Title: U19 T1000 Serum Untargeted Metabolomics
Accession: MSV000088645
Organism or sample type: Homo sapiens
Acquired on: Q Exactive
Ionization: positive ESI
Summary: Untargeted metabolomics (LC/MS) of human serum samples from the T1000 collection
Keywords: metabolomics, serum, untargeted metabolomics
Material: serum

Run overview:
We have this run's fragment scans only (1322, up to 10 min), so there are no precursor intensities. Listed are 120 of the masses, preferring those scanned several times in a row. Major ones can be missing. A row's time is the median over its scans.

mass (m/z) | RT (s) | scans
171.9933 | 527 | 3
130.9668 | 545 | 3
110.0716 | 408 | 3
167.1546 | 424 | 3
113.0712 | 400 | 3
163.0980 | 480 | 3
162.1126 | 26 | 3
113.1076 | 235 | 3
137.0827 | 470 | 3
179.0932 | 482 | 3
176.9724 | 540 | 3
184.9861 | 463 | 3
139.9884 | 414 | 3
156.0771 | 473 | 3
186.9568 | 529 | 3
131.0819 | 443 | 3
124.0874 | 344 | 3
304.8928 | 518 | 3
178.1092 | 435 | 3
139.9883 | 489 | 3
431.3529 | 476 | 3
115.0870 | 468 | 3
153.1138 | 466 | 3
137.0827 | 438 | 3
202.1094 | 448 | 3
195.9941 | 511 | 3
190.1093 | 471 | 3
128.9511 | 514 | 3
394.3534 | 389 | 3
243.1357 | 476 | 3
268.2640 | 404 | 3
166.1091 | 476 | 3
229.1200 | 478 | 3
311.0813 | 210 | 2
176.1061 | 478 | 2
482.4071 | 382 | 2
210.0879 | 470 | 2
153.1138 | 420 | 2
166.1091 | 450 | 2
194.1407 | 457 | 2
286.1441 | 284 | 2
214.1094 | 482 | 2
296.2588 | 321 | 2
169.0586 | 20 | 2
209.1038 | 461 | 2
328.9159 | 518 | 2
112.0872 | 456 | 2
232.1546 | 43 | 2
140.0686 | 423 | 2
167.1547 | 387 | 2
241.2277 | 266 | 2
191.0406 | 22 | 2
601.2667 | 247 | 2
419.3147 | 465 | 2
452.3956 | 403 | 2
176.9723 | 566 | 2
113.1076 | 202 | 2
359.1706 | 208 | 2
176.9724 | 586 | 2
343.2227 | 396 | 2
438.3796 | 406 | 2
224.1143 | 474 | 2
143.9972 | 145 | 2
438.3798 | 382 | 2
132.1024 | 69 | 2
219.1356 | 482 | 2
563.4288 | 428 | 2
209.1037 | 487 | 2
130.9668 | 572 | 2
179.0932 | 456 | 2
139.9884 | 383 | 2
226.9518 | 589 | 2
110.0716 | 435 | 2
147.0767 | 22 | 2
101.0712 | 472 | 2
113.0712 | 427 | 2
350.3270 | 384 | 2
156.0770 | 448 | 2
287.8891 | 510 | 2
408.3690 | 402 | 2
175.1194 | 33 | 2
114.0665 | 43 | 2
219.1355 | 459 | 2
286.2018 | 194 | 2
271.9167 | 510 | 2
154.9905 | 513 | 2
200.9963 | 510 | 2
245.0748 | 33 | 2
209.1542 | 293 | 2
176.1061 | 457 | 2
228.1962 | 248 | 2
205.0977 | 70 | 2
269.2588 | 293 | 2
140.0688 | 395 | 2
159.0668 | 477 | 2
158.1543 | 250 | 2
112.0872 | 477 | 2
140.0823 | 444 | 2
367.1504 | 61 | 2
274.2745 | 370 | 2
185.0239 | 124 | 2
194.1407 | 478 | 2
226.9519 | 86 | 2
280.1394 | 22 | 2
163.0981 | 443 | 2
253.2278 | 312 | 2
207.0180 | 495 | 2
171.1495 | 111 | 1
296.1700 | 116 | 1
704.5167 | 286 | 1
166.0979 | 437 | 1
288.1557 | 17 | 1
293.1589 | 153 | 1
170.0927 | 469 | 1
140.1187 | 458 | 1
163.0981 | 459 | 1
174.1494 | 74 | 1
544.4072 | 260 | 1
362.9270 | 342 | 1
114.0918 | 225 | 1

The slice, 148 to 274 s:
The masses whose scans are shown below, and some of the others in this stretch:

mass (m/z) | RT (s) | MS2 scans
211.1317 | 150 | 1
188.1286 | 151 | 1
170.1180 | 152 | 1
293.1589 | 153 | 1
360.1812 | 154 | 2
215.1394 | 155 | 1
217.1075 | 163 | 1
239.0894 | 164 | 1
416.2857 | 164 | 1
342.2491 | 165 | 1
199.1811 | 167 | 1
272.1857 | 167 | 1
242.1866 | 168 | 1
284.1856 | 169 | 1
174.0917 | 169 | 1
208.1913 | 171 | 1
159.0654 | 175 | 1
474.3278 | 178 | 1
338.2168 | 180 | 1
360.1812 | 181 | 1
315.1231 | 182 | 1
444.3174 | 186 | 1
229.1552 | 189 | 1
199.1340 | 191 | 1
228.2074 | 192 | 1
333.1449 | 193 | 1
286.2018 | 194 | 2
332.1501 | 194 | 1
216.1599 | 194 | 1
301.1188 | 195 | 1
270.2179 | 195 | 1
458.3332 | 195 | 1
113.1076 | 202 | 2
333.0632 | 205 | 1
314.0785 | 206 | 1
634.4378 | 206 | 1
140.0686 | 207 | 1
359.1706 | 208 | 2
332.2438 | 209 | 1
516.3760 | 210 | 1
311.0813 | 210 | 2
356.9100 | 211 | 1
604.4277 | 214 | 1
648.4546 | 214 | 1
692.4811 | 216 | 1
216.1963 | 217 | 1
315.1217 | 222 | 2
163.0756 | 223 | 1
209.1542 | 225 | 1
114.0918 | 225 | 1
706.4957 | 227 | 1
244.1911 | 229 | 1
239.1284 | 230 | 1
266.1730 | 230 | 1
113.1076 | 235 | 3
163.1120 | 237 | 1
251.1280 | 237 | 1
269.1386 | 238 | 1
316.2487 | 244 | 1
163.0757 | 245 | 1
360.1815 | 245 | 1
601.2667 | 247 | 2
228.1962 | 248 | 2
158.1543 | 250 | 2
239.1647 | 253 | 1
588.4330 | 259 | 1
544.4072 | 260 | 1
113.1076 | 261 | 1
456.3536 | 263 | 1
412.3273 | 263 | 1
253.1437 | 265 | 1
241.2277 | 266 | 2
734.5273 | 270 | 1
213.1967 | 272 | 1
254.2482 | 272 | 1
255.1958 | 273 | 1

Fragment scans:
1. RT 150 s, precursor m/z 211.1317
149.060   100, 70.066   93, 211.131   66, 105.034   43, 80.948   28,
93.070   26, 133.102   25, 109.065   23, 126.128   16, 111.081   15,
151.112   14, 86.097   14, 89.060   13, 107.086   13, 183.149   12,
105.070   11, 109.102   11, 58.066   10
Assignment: Small ions: 151.112 C10H15O+, 133.102 C10H13+, 111.081 C7H11O+, 109.102 C8H13+, 109.065 C7H9O+, 107.086 C8H11+, 105.070 C8H9+, 93.070 C7H9+, 89.060 C4H9O2+, 86.097 C5H12N+, 58.066 C3H8N+.

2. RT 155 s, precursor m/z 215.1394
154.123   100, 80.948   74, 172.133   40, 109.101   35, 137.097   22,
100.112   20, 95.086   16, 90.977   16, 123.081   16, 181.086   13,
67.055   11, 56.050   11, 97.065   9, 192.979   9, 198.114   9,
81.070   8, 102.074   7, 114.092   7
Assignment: Tentatively Dethiobiotin, CC1NC(=O)NC1CCCCCC(=O)O (C10H18N2O3, [M+H]+). Estimated probability 0.60.
Peak formulas, by exact mass: m/z 56.050 C3H6N+ | m/z 67.055 C5H7+ | m/z 81.070 C6H9+ | m/z 95.086 C7H11+ | m/z 97.065 C6H9O+ | m/z 100.112 C6H14N+ | m/z 109.101 C8H13+ | m/z 114.092 C6H12NO+ | m/z 123.081 C8H11O+ (loss of C2H8N2O2) | m/z 137.097 C9H13O+ (loss of CH6N2O2) | m/z 154.123 C9H16NO+ (loss of CH3NO2) | m/z 172.133 C9H18NO2+ (loss of HNCO) | m/z 198.114 C10H16NO3+ (loss of NH3)
Candidates for C10H18N2O3 [M+H]+, with the chance of each: Dethiobiotin, CC1NC(=O)NC1CCCCCC(=O)O (60%) | 2-[1-[(carbamoylamino)methyl]cyclohexyl]acetic acid, NC(=O)NCC1(CC(=O)O)CCCCC1 (10%) | none of these (30%)

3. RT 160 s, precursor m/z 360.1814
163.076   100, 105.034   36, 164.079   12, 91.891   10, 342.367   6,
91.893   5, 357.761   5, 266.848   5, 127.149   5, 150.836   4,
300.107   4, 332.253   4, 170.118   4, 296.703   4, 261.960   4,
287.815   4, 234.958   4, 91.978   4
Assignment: Tentatively Di(propylene glycol) dibenzoate, CC(COCC(C)OC(=O)c1ccccc1)OC(=O)c1ccccc1 or a related isomer (C20H22O5, [M+NH4]+). Estimated probability 0.58. Class: Benzene and substituted derivatives. This scan alone may not settle the call.
Peak formulas, by exact mass: m/z 105.034 C7H5O+ | m/z 127.149 C9H19+ | m/z 163.076 C10H11O2+ | m/z 170.118 C9H16NO2+
Candidates for C20H22O5 [M+NH4]+, with the chance of each: Di(propylene glycol) dibenzoate, CC(COCC(C)OC(=O)c1ccccc1)OC(=O)c1ccccc1 (29%) | 2-(2-benzoyloxypropoxy)propyl benzoate, CC(COC(=O)c1ccccc1)OCC(C)OC(=O)c1ccccc1 (15%) | 3-(3-benzoyloxypropoxy)propyl benzoate, O=C(OCCCOCCCOC(=O)c1ccccc1)c1ccccc1 (8%) | 2-(1-benzoyloxypropan-2-yloxy)propyl benzoate, CC(COC(=O)c1ccccc1)OC(C)COC(=O)c1ccccc1 (6%) | 1-(1-benzoyloxypropoxy)propyl benzoate, CCC(OC(=O)c1ccccc1)OC(CC)OC(=O)c1ccccc1 (5%) | none of these (37%)

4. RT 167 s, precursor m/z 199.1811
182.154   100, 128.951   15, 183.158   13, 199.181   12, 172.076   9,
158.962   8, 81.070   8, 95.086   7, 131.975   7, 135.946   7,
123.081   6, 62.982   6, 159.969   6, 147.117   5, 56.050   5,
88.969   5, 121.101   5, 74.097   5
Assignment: Tentative composition C11H23N2O+. This ion alone may not settle the call. Estimated probability 0.68.
Peak formulas, by exact mass: m/z 56.050 C3H6N+ | m/z 74.097 C4H12N+ | m/z 81.070 C6H9+ | m/z 95.086 C7H11+ | m/z 121.101 C9H13+ | m/z 182.154 C11H20NO+ (loss of NH3) | m/z 199.181 precursor

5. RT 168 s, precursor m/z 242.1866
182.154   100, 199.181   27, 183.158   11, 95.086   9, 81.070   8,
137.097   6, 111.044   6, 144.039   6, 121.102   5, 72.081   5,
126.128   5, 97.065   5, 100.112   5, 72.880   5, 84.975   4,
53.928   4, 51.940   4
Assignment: Tentative formulas, best first: C12H24N3O2+, score 0.80. Assuming C12H24N3O2+: fragment formulas: 199.181 C11H23N2O+, 182.154 C11H20NO+, 137.097 C9H13O+, 126.128 C8H16N+, 121.102 C9H13+, 111.044 C6H7O2+, 100.112 C6H14N+, 97.065 C6H9O+, 95.086 C7H11+, 81.070 C6H9+, 72.081 C4H10N+. Precursor loses HNCO to 199.181.

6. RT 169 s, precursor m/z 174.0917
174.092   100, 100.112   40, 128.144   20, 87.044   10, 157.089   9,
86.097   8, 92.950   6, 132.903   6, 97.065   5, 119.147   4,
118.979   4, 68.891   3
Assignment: Tentative composition C11H12NO+. This scan alone may not settle the call.

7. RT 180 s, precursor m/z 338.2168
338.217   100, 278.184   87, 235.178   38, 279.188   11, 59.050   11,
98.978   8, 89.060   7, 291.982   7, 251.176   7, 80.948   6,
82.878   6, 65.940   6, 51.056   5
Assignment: Small ions: 89.060 C4H9O2+, 59.050 C3H7O+.

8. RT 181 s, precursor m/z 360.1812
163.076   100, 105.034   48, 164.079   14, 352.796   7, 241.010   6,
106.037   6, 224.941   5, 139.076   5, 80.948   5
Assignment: Tentatively Di(propylene glycol) dibenzoate, CC(COCC(C)OC(=O)c1ccccc1)OC(=O)c1ccccc1 (C20H22O5, [M+NH4]+). Estimated probability 0.54. Class: Benzene and substituted derivatives.
Peak formulas, by exact mass: m/z 105.034 C7H5O+ | m/z 139.076 C8H11O2+ | m/z 163.076 C10H11O2+
Candidates for C20H22O5 [M+NH4]+, with the chance of each: Di(propylene glycol) dibenzoate, CC(COCC(C)OC(=O)c1ccccc1)OC(=O)c1ccccc1 (54%) | 2-(2-benzoyloxypropoxy)propyl benzoate, CC(COC(=O)c1ccccc1)OCC(C)OC(=O)c1ccccc1 (14%) | 2-(1-benzoyloxypropan-2-yloxy)propyl benzoate, CC(COC(=O)c1ccccc1)OC(C)COC(=O)c1ccccc1 (6%) | 3-(3-benzoyloxypropoxy)propyl benzoate, O=C(OCCCOCCCOC(=O)c1ccccc1)c1ccccc1 (4%) | none of these (22%)

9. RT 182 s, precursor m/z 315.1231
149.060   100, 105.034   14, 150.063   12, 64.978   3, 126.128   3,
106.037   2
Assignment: Tentatively Diethylene glycol dibenzoate, O=C(OCCOCCOC(=O)c1ccccc1)c1ccccc1 (C18H18O5, [M+H]+). This scan alone may not settle the call. Estimated probability 0.68.
Peak formulas, by exact mass: m/z 105.034 C7H5O+ | m/z 149.060 C9H9O2+
Candidates for C18H18O5 [M+H]+, with the chance of each: Diethylene glycol dibenzoate, O=C(OCCOCCOC(=O)c1ccccc1)c1ccccc1 (68%) | none of these (32%)

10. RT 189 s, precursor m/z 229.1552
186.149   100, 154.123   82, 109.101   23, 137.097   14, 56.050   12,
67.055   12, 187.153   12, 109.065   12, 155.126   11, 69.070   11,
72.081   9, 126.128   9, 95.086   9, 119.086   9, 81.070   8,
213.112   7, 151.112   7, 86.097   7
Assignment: C11H21N2O3+; most likely C11H20N2O3 as [M+H]+. No structure assigned. Estimated probability 0.70.
Peak formulas, by exact mass: m/z 56.050 C3H6N+ | m/z 67.055 C5H7+ | m/z 69.070 C5H9+ | m/z 72.081 C4H10N+ | m/z 81.070 C6H9+ | m/z 86.097 C5H12N+ | m/z 95.086 C7H11+ | m/z 109.065 C7H9O+ | m/z 109.101 C8H13+ | m/z 119.086 C9H11+ | m/z 126.128 C8H16N+ | m/z 137.097 C9H13O+ (loss of C2H8N2O2) | m/z 151.112 C10H15O+ (loss of CH6N2O2) | m/z 154.123 C9H16NO+ (loss of C2H5NO2) | m/z 186.149 C10H20NO2+ (loss of HNCO)
Candidates for C11H20N2O3 [M+H]+, with the chance of each: Desthiobiotin methyl ester, COC(=O)CCCCCC1NC(=O)NC1C (30%) | none of these (70%)

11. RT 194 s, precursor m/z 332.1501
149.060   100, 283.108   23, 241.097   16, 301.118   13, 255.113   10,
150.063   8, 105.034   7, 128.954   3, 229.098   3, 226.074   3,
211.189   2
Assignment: Tentative composition C18H22NO5+. Estimated probability 0.82.
Peak formulas, by exact mass: m/z 105.034 C7H5O+ | m/z 149.060 C9H9O2+

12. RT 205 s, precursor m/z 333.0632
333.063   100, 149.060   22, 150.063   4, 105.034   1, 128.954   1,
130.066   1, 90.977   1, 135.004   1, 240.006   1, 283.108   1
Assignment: Tentatively Sulfadimethoxine, COc1cc(NS(=O)(=O)c2ccc(N)cc2)nc(OC)n1 (C12H14N4O4S, [M+Na]+). Estimated probability 0.66. Class: Benzene and substituted derivatives. This ion alone may not settle the call.
Peak formulas, by exact mass: m/z 105.034 C7H5O+ | m/z 130.066 C9H8N+ | m/z 149.060 C9H9O2+ | m/z 333.063 precursor

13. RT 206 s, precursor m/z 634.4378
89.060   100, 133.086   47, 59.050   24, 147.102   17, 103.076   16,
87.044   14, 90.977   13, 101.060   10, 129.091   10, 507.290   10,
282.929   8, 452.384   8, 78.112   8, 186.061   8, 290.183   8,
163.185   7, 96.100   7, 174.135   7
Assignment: C29H64NO13+; most likely C29H60O13 as [M+NH4]+. No structure assigned. Estimated probability 0.84. Class: Organooxygen compounds.
Peak formulas, by exact mass: m/z 59.050 C3H7O+ | m/z 87.044 C4H7O2+ | m/z 89.060 C4H9O2+ | m/z 101.060 C5H9O2+ | m/z 103.076 C5H11O2+ | m/z 129.091 C7H13O2+ | m/z 133.086 C6H13O3+ | m/z 147.102 C7H15O3+ | m/z 186.061 C4H12NO7+
Candidates for C29H60O13 [M+NH4]+, with the chance of each: CCCCOCCOCCOCCOCCOCCOCCOCCOCCOCCOCCOCCOCCOC (19%) | COCCOCCOCCOCCOCCOCCOCCOCCOCCOCCOCCOCCOC(C)(C)C (17%) | CCCCCOCCOCCOCCOCCOCCOCCOCCOCCOCCOCCOCCOCCO (4%) | none of these (60%)

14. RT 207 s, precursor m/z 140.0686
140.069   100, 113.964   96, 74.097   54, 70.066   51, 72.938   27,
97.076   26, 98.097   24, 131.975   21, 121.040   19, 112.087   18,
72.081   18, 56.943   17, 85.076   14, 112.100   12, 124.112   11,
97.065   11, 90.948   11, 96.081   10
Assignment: Small ions: 72.081 C4H10N+, 70.066 C4H8N+.

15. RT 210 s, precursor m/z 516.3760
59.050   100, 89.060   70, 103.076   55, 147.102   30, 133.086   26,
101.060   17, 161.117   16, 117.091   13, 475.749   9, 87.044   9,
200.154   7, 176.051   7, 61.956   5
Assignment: Small ions: 161.117 C8H17O3+, 147.102 C7H15O3+, 133.086 C6H13O3+, 117.091 C6H13O2+, 103.076 C5H11O2+, 101.060 C5H9O2+, 89.060 C4H9O2+, 87.044 C4H7O2+, 59.050 C3H7O+.

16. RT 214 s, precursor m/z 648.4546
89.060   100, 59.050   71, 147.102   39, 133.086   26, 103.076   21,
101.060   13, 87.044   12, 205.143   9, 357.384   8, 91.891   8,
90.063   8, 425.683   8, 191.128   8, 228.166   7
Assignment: C30H66NO13+; most likely C30H62O13 as [M+NH4]+. No structure assigned. Estimated probability 0.85. Class: Organooxygen compounds.
Peak formulas, by exact mass: m/z 59.050 C3H7O+ | m/z 87.044 C4H7O2+ | m/z 89.060 C4H9O2+ | m/z 101.060 C5H9O2+ | m/z 103.076 C5H11O2+ | m/z 133.086 C6H13O3+ | m/z 147.102 C7H15O3+ | m/z 191.128 C9H19O4+ | m/z 205.143 C10H21O4+

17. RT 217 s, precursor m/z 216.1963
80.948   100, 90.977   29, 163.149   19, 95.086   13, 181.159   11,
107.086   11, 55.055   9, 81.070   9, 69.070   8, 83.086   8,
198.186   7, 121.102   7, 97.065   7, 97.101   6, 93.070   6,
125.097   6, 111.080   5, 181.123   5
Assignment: The ion is C12H26NO2+. Some main peaks are unassigned, so the spectrum may be mixed.

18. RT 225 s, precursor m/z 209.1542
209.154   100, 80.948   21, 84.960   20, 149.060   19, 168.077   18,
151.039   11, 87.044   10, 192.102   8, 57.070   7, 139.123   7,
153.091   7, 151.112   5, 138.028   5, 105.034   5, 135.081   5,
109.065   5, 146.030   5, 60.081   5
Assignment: Tentative composition C13H21O2+. This scan alone may not settle the call.

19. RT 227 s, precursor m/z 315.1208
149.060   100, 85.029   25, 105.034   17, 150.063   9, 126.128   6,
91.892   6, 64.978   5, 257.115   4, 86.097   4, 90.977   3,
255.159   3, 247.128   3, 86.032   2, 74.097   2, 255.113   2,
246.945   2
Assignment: Small ions: 126.128 C8H16N+, 85.029 C4H5O2+.

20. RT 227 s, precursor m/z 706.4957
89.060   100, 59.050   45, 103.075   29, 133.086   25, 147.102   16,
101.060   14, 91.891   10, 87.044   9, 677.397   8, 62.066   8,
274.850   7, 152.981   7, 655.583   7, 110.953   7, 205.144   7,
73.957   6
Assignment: Tentative composition C33H72NO14+. Estimated probability 0.53.
Peak formulas, by exact mass: m/z 59.050 C3H7O+ | m/z 87.044 C4H7O2+ | m/z 89.060 C4H9O2+ | m/z 101.060 C5H9O2+ | m/z 103.075 C5H11O2+ | m/z 133.086 C6H13O3+ | m/z 147.102 C7H15O3+ | m/z 205.144 C10H21O4+
Candidates for C33H68O14 [M+NH4]+, with the chance of each: CCCCCCOCCOCCOCCOCCOCCOCCOCCOCCOCCOCCOCCOCCOCCOC (in silico) (12%) | none of these (88%)

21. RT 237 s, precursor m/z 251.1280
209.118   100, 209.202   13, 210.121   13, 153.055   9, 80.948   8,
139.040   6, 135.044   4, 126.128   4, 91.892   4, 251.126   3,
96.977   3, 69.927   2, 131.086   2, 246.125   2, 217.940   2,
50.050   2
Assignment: The ion is C14H19O4+. This scan alone may not settle the call. Estimated probability 0.91.
Peak formulas, by exact mass: m/z 139.040 C7H7O3+ | m/z 153.055 C8H9O3+ (loss of C6H10O) | m/z 209.118 C12H17O3+ (loss of C2H2O) | m/z 251.126 precursor

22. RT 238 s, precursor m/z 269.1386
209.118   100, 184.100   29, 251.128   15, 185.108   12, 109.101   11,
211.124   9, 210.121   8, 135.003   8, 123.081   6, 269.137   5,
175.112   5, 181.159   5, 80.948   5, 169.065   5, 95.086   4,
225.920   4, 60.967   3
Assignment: C14H21O5+; most likely C14H20O5 as [M+H]+. No structure assigned. This scan alone may not settle the call. Estimated probability 0.70.
Peak formulas, by exact mass: m/z 95.086 C7H11+ | m/z 109.101 C8H13+ | m/z 123.081 C8H11O+ | m/z 169.065 C12H9O+ | m/z 175.112 C12H15O+ (loss of C2H6O4) | m/z 181.159 C12H21O+ (loss of C2O4) | m/z 209.118 C12H17O3+ (loss of C2H4O2) | m/z 251.128 C14H19O4+ (loss of H2O) | m/z 269.137 precursor
Candidates for C14H20O5 [M+H]+, with the chance of each: CCCCCc1oc(CCC(=O)O)c(C(=O)O)c1C (32%) | none of these (68%)

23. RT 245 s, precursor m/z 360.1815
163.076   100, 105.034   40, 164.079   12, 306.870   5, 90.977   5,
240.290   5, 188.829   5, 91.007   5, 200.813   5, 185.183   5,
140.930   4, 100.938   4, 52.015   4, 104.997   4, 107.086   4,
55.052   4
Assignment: C20H26NO5+; most likely C20H22O5 as [M+NH4]+. No structure assigned. Estimated probability 0.84. Class: Benzene and substituted derivatives. This scan alone may not settle the call.
Peak formulas, by exact mass: m/z 105.034 C7H5O+ | m/z 163.076 C10H11O2+
Candidates for C20H22O5 [M+NH4]+, with the chance of each: Di(propylene glycol) dibenzoate, CC(COCC(C)OC(=O)c1ccccc1)OC(=O)c1ccccc1 (25%) | 2-(2-benzoyloxypropoxy)propyl benzoate, CC(COC(=O)c1ccccc1)OCC(C)OC(=O)c1ccccc1 (11%) | 3-(3-benzoyloxypropoxy)propyl benzoate, O=C(OCCCOCCCOC(=O)c1ccccc1)c1ccccc1 (8%) | 2-(1-benzoyloxypropan-2-yloxy)propyl benzoate, CC(COC(=O)c1ccccc1)OC(C)COC(=O)c1ccccc1 (4%) | none of these (52%)

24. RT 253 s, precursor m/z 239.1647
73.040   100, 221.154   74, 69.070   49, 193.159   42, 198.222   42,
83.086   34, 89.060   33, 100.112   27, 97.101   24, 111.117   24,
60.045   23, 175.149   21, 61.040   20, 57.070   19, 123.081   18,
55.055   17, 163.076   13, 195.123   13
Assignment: C14H23O3+; most likely C14H22O3 as [M+H]+. No structure assigned. Estimated probability 0.94.
Peak formulas, by exact mass: m/z 55.055 C4H7+ | m/z 57.070 C4H9+ | m/z 69.070 C5H9+ | m/z 83.086 C6H11+ | m/z 97.101 C7H13+ | m/z 111.117 C8H15+ | m/z 123.081 C8H11O+ | m/z 175.149 C13H19+ (loss of CH2O2 + H2O) | m/z 193.159 C13H21O+ (loss of CH2O2) | m/z 221.154 C14H21O2+ (loss of H2O)

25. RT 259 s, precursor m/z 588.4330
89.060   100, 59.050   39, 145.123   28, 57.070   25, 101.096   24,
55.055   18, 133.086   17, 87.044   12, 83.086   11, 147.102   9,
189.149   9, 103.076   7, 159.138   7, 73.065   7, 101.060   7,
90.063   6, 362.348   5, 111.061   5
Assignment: C28H62NO11+; most likely C28H58O11 as [M+NH4]+. No structure assigned. Estimated probability 0.79. Class: Organooxygen compounds.
Peak formulas, by exact mass: m/z 55.055 C4H7+ | m/z 57.070 C4H9+ | m/z 59.050 C3H7O+ | m/z 73.065 C4H9O+ | m/z 83.086 C6H11+ | m/z 87.044 C4H7O2+ | m/z 89.060 C4H9O2+ | m/z 101.060 C5H9O2+ | m/z 101.096 C6H13O+ | m/z 103.076 C5H11O2+ | m/z 133.086 C6H13O3+ | m/z 145.123 C8H17O2+ | m/z 147.102 C7H15O3+ | m/z 159.138 C9H19O2+ | m/z 189.149 C10H21O3+
Candidates for C28H58O11 [M+NH4]+, with the chance of each: CCCCOCCOCCOCCOCCOCCOCCOCCOCCOCCOCCOCCCC (22%) | none of these (78%)

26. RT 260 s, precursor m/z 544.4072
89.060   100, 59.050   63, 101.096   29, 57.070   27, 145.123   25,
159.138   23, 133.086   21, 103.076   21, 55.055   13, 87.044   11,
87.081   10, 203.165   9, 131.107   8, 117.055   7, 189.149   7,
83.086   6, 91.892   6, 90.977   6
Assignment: Tentative composition C26H58NO10+. This spectrum alone may not be enough to confirm it. Estimated probability 0.51.
Peak formulas, by exact mass: m/z 55.055 C4H7+ | m/z 57.070 C4H9+ | m/z 59.050 C3H7O+ | m/z 83.086 C6H11+ | m/z 87.044 C4H7O2+ | m/z 87.081 C5H11O+ | m/z 89.060 C4H9O2+ | m/z 101.096 C6H13O+ | m/z 103.076 C5H11O2+ | m/z 117.055 C5H9O3+ | m/z 131.107 C7H15O2+ | m/z 133.086 C6H13O3+ | m/z 145.123 C8H17O2+ | m/z 159.138 C9H19O2+ | m/z 189.149 C10H21O3+ | m/z 203.165 C11H23O3+

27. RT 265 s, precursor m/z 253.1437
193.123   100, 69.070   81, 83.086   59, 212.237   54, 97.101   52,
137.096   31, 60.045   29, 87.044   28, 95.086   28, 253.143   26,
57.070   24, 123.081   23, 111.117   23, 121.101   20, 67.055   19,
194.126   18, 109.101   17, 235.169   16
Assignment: C14H21O4+; most likely C14H20O4 as [M+H]+. No structure assigned. Estimated probability 0.86.
Peak formulas, by exact mass: m/z 57.070 C4H9+ | m/z 67.055 C5H7+ | m/z 69.070 C5H9+ | m/z 83.086 C6H11+ | m/z 87.044 C4H7O2+ | m/z 95.086 C7H11+ | m/z 97.101 C7H13+ | m/z 109.101 C8H13+ | m/z 111.117 C8H15+ | m/z 121.101 C9H13+ | m/z 123.081 C8H11O+ | m/z 137.096 C9H13O+ | m/z 193.123 C12H17O2+ (loss of C2H4O2) | m/z 253.143 precursor

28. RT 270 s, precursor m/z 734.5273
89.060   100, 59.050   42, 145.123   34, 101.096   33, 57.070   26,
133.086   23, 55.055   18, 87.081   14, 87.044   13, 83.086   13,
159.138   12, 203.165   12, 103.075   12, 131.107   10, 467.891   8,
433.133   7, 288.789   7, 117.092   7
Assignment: C35H76NO14+; most likely C35H72O14 as [M+NH4]+. No structure assigned. Estimated probability 0.87. Class: Organooxygen compounds.
Peak formulas, by exact mass: m/z 55.055 C4H7+ | m/z 57.070 C4H9+ | m/z 59.050 C3H7O+ | m/z 83.086 C6H11+ | m/z 87.044 C4H7O2+ | m/z 87.081 C5H11O+ | m/z 89.060 C4H9O2+ | m/z 101.096 C6H13O+ | m/z 103.075 C5H11O2+ | m/z 117.092 C6H13O2+ | m/z 131.107 C7H15O2+ | m/z 133.086 C6H13O3+ | m/z 145.123 C8H17O2+ | m/z 159.138 C9H19O2+ | m/z 203.165 C11H23O3+

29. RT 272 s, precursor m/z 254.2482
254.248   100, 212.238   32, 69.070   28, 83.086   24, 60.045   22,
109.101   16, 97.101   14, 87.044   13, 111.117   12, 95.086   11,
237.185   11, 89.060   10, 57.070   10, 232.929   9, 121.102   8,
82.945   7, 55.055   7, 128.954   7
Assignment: C16H32NO+; most likely C16H31NO as [M+H]+. No structure assigned. Estimated probability 0.86.
Peak formulas, by exact mass: m/z 55.055 C4H7+ | m/z 57.070 C4H9+ | m/z 60.045 C2H6NO+ | m/z 69.070 C5H9+ | m/z 83.086 C6H11+ | m/z 95.086 C7H11+ | m/z 97.101 C7H13+ | m/z 109.101 C8H13+ | m/z 111.117 C8H15+ | m/z 121.102 C9H13+ | m/z 212.238 C14H30N+ (loss of C2H2O) | m/z 254.248 precursor
Candidates for C16H31NO [M+H]+, with the chance of each: N-[(E)-tetradec-2-enyl]acetamide, CCCCCCCCCCCC=CCNC(C)=O (22%) | none of these (78%)

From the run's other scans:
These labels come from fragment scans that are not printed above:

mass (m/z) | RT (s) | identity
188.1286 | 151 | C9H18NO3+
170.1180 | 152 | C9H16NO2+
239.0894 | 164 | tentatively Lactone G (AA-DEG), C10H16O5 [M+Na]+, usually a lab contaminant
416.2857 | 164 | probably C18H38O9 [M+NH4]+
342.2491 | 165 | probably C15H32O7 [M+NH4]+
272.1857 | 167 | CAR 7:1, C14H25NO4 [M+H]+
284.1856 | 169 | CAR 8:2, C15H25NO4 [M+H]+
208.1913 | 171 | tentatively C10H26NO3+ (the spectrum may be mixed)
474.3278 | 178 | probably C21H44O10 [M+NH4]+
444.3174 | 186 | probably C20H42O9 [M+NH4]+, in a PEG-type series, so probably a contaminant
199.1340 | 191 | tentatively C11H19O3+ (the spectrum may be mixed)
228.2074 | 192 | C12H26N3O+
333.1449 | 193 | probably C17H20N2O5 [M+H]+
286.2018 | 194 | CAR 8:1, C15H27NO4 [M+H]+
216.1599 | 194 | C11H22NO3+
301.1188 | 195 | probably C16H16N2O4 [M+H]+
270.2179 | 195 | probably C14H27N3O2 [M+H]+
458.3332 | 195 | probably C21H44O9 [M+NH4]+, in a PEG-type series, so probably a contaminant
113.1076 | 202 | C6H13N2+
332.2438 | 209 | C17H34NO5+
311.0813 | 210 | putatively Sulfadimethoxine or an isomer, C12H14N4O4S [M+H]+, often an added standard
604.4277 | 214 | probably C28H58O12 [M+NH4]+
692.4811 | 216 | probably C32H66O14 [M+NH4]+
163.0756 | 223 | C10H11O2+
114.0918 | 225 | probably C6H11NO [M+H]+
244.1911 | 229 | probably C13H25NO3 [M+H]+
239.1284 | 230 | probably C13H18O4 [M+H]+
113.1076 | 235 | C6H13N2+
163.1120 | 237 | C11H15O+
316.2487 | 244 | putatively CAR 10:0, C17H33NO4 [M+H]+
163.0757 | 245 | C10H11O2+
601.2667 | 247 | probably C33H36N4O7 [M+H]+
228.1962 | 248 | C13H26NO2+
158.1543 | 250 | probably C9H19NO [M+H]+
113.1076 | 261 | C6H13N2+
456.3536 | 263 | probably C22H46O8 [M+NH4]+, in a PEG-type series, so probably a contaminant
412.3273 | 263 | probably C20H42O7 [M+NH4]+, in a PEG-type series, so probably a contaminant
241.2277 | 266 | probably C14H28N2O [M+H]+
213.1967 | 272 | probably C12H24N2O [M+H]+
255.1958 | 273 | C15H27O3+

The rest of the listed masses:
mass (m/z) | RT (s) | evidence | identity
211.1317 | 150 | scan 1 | unknown
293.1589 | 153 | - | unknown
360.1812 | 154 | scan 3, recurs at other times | tentatively Di(propylene glycol) dibenzoate or an isomer, C20H22O5 [M+NH4]+, usually a lab contaminant (perhaps background, or a peak's tail)
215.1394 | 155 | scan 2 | tentatively Dethiobiotin, C10H18N2O3 [M+H]+
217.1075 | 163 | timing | probably [M+H]+ of the molecule that gives 239.0894 (tentatively Lactone G (AA-DEG)), usually a lab contaminant
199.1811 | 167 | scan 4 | tentatively C11H23N2O+
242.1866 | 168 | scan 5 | unknown
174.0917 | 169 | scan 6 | tentatively C11H12NO+
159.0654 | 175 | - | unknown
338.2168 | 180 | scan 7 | unknown
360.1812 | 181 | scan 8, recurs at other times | tentatively Di(propylene glycol) dibenzoate, C20H22O5 [M+NH4]+, usually a lab contaminant (perhaps background, or a peak's tail)
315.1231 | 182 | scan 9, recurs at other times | tentatively Diethylene glycol dibenzoate, C18H18O5 [M+H]+, usually a lab contaminant (perhaps background, or a peak's tail)
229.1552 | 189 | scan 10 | probably C11H20N2O3 [M+H]+
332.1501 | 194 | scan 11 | tentatively C18H22NO5+
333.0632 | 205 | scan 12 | tentatively Sulfadimethoxine, C12H14N4O4S [M+Na]+, often an added standard
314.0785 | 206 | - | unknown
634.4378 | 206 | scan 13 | probably C29H60O13 [M+NH4]+, in a PEG-type series, so probably a contaminant
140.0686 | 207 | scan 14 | unknown
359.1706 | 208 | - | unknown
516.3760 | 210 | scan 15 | unknown
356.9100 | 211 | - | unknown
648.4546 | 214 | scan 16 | probably C30H62O13 [M+NH4]+
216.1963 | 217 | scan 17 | probably C12H26NO2+ (the spectrum may be mixed)
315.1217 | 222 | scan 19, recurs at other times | unknown (perhaps background, or a peak's tail)
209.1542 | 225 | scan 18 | tentatively C13H21O2+
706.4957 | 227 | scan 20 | tentatively C33H72NO14+
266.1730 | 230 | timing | probably [M+Na]+ of the molecule that gives 244.1911 (C13H25NO3)
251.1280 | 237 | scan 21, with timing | probably [M+H-H2O]+ of the molecule that gives 269.1386 (C14H20O5)
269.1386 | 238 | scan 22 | probably C14H20O5 [M+H]+
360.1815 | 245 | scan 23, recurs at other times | probably C20H22O5 [M+NH4]+ (perhaps background, or a peak's tail)
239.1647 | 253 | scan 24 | probably C14H22O3 [M+H]+
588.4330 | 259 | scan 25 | probably C28H58O11 [M+NH4]+, in a PEG-type series, so probably a contaminant
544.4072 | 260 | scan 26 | tentatively C26H58NO10+, in a PEG-type series, so probably a contaminant
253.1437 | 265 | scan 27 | probably C14H20O4 [M+H]+
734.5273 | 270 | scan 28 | probably C35H72O14 [M+NH4]+
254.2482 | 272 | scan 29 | probably C16H31NO [M+H]+

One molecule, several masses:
- At 164 s, 2 masses probably come from one molecule, tentatively Lactone G (AA-DEG) (C10H16O5), usually a lab contaminant: 239.0894 [M+Na]+ and 217.1075 [M+H]+.
- At 229 s, 2 masses probably come from one molecule, C13H25NO3: 244.1911 [M+H]+ and 266.1730 [M+Na]+.
- At 238 s, 2 masses probably come from one molecule, C14H20O5: 269.1386 [M+H]+ and 251.1280 [M+H-H2O]+.